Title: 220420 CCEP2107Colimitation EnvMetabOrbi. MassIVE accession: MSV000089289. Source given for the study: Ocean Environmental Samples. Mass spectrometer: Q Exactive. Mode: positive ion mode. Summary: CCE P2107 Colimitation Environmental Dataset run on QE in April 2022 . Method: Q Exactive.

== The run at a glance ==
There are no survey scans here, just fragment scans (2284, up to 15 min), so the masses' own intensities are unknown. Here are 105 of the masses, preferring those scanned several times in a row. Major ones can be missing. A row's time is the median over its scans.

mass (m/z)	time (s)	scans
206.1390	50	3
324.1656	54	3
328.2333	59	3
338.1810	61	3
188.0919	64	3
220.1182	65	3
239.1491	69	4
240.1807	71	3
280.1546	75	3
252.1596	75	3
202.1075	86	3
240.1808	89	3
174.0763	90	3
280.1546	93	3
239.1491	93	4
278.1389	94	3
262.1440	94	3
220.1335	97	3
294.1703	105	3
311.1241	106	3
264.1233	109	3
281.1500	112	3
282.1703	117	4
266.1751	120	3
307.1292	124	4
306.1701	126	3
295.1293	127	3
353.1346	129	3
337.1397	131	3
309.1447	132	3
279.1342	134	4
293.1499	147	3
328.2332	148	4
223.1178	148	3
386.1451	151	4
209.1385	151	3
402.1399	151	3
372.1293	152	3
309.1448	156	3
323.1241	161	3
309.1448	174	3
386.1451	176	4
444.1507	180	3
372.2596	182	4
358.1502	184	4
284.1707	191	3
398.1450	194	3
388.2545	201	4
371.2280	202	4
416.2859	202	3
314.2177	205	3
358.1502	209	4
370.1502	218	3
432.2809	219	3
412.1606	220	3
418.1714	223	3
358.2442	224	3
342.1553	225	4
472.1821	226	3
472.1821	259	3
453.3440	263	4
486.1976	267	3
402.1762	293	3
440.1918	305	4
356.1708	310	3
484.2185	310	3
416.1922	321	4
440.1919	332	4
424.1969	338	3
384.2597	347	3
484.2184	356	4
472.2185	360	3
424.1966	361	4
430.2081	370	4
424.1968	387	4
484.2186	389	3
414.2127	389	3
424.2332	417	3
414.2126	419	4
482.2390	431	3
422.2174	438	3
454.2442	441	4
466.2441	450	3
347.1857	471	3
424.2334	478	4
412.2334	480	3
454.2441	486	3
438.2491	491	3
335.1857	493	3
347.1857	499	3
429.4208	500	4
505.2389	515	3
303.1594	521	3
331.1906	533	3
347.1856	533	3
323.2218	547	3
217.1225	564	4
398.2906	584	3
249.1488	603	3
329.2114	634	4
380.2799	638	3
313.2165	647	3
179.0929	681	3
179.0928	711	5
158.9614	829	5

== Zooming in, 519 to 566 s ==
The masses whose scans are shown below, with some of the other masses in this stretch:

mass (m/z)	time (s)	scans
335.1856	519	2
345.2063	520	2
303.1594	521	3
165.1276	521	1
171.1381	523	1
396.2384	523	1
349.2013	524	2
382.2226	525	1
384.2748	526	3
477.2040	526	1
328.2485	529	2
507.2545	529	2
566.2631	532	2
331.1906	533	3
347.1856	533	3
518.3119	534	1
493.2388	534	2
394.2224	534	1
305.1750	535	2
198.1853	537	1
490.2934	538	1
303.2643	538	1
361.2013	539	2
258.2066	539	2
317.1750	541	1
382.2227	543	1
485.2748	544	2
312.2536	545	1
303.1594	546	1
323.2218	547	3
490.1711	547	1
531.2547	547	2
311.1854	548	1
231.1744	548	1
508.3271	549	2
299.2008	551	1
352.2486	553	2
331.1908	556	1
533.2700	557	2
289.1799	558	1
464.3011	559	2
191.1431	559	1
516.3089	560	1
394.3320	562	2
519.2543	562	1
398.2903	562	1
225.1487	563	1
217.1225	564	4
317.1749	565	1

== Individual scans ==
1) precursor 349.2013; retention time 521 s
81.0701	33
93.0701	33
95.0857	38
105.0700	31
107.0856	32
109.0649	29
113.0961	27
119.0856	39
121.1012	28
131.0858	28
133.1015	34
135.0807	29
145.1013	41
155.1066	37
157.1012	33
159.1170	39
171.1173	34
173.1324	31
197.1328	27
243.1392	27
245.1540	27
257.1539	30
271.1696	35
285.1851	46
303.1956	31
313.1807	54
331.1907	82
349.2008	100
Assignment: Composition C20H29O5+; not identified further. Estimated probability 1.00.

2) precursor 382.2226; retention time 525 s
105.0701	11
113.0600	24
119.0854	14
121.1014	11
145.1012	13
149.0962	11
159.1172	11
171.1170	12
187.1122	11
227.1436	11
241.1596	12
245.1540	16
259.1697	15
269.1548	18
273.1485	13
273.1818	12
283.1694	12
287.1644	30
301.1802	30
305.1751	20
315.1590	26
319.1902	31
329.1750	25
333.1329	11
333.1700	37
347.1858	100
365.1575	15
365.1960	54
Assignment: Likely formula C20H28O6 ([M+NH4]+, ion C20H32NO6+). Estimated probability 0.96.

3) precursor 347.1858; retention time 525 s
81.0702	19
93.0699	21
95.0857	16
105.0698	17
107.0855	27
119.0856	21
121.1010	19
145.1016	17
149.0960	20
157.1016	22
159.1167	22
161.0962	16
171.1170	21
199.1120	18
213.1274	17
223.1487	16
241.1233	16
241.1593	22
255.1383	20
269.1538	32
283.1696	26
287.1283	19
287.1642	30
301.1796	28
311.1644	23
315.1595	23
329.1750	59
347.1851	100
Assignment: Composition C20H27O5+; not identified further. Estimated probability 1.00.

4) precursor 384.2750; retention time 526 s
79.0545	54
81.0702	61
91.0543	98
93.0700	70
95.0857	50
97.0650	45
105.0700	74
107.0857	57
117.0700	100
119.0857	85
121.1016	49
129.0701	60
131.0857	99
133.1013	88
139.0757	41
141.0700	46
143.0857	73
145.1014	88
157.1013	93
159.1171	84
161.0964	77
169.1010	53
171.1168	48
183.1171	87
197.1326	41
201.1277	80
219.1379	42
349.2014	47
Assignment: Composition C21H38NO5+; not identified further. Estimated probability 0.99.

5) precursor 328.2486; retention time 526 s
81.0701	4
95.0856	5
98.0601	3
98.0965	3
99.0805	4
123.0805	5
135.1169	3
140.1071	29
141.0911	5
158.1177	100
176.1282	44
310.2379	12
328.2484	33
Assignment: Level 2: C18H33NO4 | [M+H]+ | CC(C)CC1NC(=O)CCCCCCCC(C)OC(=O)CC1O

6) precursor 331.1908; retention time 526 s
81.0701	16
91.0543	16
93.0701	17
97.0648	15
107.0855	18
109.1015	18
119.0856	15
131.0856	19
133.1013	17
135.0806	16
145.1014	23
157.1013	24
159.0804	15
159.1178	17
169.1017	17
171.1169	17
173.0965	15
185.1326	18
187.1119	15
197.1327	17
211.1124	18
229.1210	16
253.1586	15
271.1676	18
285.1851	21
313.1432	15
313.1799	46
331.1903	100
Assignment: Fragment formulas: 313.1799 C20H25O3+, 157.1013 C12H13+, 145.1014 C11H13+. Composition C20H27O4+; not identified further. Estimated probability 1.00.

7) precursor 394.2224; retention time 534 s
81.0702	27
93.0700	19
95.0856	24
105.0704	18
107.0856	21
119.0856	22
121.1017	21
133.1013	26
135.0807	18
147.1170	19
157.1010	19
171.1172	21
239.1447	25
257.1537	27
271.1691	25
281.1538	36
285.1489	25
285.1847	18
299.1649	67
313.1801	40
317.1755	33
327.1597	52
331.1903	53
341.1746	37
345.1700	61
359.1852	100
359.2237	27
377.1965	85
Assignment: Likely formula C21H28O6 ([M+NH4]+, ion C21H32NO6+). Estimated probability 0.95.

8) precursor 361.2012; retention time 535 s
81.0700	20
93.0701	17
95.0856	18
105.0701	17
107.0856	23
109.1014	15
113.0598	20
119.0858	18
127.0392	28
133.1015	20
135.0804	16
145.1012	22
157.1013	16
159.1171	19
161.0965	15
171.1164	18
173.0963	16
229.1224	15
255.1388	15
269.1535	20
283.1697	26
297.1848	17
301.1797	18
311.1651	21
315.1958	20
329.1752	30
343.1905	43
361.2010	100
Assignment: Peaks explained: 343.1905 C21H27O4+, 329.1752 C20H25O4+, 283.1697 C19H23O2+, 127.0392 C6H7O3+. Composition C21H29O5+; not identified further. Estimated probability 1.00.

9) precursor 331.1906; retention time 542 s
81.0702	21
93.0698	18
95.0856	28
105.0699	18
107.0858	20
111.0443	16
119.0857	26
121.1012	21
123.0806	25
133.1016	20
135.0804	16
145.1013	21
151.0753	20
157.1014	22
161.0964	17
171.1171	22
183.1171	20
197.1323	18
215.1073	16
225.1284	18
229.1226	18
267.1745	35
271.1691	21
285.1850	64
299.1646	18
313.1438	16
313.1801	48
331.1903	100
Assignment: Composition C20H27O4+; not identified further. Estimated probability 1.00.

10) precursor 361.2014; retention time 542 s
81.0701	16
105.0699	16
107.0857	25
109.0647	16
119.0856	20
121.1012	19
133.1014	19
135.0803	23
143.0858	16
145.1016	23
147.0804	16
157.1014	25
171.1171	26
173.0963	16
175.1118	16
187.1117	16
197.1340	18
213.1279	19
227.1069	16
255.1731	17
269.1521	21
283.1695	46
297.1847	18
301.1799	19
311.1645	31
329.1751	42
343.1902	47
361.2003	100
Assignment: Composition C21H29O5+; not identified further. Estimated probability 1.00.

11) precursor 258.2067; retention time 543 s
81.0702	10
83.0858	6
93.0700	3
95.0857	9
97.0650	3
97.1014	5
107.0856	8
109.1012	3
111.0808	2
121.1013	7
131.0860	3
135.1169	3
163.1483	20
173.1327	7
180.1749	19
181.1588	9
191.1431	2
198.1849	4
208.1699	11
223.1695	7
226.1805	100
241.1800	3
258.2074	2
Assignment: Assigned product ions: 226.1805 C13H24NO2+, 208.1699 C13H22NO+, 180.1749 C12H22N+, 163.1483 C12H19+, 95.0857 C7H11+, 81.0702 C6H9+. Composition C14H28NO3+; not identified further. Estimated probability 1.00. Likely class: Fatty Acyls.

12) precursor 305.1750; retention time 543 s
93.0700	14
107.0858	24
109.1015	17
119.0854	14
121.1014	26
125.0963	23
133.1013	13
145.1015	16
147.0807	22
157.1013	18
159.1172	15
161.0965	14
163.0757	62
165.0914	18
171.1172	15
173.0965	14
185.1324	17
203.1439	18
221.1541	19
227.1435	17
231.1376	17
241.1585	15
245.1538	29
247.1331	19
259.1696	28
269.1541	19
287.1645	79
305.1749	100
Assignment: Composition C18H25O4+; not identified further. Estimated probability 1.00.

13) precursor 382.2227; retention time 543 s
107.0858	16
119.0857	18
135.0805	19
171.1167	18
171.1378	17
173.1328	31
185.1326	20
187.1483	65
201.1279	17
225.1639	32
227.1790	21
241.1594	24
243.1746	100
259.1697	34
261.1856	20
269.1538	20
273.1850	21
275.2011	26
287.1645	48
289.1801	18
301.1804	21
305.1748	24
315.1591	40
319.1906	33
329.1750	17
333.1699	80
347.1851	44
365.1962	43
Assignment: Likely formula C20H28O6 ([M+NH4]+, ion C20H32NO6+). Estimated probability 0.99.

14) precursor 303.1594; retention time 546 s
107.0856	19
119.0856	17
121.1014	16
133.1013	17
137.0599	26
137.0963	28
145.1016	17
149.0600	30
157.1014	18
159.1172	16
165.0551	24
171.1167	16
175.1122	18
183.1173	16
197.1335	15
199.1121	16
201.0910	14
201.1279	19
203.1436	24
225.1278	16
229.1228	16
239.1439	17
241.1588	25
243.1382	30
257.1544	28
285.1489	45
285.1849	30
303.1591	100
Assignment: Fragments: 285.1489 C18H21O3+, 149.0600 C9H9O2+. Composition C18H23O4+; not identified further. Estimated probability 0.99.

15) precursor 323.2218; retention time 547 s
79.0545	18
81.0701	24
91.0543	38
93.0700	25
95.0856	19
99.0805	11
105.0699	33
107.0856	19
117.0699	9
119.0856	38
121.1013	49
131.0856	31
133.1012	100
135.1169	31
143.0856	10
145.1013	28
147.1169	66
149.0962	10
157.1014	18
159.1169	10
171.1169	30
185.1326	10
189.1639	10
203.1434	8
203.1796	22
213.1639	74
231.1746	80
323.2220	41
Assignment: Assigned product ions: 213.1639 C16H21+, 147.1169 C11H15+, 133.1012 C10H13+, 121.1013 C9H13+, 119.0856 C9H11+, 91.0543 C7H7+. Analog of Dihydrotestosterone (CC12CCC3C(CCC4CC(=O)CCC43C)C1CCC2O); mass difference +31.9898, +O2. That gives C19H30O4 ([M+H]+). Treat the relationship as a lead only.

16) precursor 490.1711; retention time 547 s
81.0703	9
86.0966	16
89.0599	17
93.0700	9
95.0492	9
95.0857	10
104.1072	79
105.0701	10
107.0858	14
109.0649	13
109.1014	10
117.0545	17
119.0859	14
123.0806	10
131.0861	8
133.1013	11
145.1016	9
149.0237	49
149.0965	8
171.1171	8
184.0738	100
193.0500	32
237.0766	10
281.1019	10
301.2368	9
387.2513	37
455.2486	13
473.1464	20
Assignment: Low-mass fragments fit 119.0859 C9H11+, 117.0545 C5H9O3+, 104.1072 C5H14NO+, 89.0599 C4H9O2+, 86.0966 C5H12N+. Often a marker: 104.1072 (choline), 89.0599 (polyethylene glycol unit); isomers are possible. No formula scored well. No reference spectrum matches.

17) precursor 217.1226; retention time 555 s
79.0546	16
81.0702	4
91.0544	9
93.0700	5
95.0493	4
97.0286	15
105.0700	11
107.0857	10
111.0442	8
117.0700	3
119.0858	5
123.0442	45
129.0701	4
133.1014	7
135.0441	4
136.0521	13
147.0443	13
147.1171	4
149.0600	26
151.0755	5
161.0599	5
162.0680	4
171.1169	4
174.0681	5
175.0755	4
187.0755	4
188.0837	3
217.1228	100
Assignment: Composition C14H17O2+; not identified further. Estimated probability 1.00.

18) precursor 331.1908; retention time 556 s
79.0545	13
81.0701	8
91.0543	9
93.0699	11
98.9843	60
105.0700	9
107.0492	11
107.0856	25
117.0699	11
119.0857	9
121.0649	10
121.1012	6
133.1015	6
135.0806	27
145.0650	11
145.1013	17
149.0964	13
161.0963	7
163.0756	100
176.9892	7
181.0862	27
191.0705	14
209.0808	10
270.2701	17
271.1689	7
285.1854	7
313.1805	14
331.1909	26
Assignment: Composition C20H27O4+; not identified further. Estimated probability 1.00.

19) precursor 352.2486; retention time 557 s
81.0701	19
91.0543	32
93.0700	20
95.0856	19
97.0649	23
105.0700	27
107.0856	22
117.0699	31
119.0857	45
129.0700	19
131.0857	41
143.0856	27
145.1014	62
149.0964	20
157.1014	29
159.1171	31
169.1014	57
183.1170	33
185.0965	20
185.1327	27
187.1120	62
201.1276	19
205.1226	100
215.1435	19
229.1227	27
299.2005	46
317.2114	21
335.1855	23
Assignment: Likely formula C20H30O4 ([M+NH4]+, ion C20H34NO4+). Estimated probability 0.98.

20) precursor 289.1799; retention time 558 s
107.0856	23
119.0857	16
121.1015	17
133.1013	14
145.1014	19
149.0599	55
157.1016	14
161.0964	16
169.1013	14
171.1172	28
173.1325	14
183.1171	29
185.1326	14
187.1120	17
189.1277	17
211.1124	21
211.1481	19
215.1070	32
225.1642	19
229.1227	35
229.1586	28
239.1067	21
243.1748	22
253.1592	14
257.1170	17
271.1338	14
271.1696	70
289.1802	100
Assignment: Peaks explained: 271.1696 C18H23O2+, 149.0599 C9H9O2+. Composition C18H25O3+; not identified further. Estimated probability 0.99.
Ranked candidates for C18H24O3 [M+H]+: Hynapene B, CC1=C(C=CC=CC(=O)O)C2C(C)CC(C)CC2CC1=O (6%) | CC(=O)C=CC=C(C)C=CC1=C(C)C(=O)C(O)CC1(C)C (5%) | not listed (89%)

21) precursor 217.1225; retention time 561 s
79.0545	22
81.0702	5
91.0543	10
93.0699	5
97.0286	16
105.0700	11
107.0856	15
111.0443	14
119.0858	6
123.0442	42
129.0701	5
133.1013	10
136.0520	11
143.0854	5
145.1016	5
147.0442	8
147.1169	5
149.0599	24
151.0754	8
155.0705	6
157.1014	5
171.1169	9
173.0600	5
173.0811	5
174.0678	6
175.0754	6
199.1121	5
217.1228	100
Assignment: Assigned ions: 149.0599 C9H9O2+, 123.0442 C7H7O2+, 111.0443 C6H7O2+, 107.0856 C8H11+, 97.0286 C5H5O2+, 79.0545 C6H7+. Composition C14H17O2+; not identified further. Estimated probability 1.00.

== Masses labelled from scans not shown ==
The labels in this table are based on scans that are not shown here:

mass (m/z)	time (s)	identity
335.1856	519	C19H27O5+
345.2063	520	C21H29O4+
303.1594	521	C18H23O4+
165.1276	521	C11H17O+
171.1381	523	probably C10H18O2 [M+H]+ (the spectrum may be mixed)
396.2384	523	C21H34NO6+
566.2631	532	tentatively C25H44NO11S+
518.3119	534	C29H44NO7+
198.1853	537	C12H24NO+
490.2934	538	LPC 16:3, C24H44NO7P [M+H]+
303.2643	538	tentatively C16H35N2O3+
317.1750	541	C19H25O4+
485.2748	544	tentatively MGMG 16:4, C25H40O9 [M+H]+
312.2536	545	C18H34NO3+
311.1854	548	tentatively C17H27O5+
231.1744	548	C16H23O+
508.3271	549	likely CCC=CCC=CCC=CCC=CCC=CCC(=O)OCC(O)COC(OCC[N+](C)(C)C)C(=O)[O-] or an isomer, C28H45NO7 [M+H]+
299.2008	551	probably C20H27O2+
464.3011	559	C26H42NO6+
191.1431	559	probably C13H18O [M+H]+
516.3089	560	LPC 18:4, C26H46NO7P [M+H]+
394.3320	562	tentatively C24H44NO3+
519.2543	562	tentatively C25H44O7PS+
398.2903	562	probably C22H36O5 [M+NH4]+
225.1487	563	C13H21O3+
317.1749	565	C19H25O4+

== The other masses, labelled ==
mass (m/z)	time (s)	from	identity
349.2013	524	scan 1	C20H29O5+
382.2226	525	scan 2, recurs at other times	probably C20H28O6 [M+NH4]+ (perhaps background, or a peak's tail)
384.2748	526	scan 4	C21H38NO5+
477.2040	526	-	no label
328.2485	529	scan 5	putatively CC(C)CC1NC(=O)CCCCCCCC(C)OC(=O)CC1O, C18H33NO4 [M+H]+
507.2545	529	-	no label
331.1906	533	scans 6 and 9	C20H27O4+
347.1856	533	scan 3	C20H27O5+
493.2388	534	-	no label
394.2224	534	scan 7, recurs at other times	probably C21H28O6 [M+NH4]+ (perhaps background, or a peak's tail)
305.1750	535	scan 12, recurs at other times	C18H25O4+ (perhaps background, or a peak's tail)
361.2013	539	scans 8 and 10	C21H29O5+
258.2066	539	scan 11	C14H28NO3+
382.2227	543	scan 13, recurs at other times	probably C20H28O6 [M+NH4]+ (perhaps background, or a peak's tail)
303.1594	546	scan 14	C18H23O4+
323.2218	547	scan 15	probably C19H30O4 [M+H]+
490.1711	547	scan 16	no label
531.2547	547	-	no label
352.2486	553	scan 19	probably C20H30O4 [M+NH4]+
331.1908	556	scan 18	C20H27O4+
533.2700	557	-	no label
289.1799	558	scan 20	C18H25O3+
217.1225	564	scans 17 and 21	C14H17O2+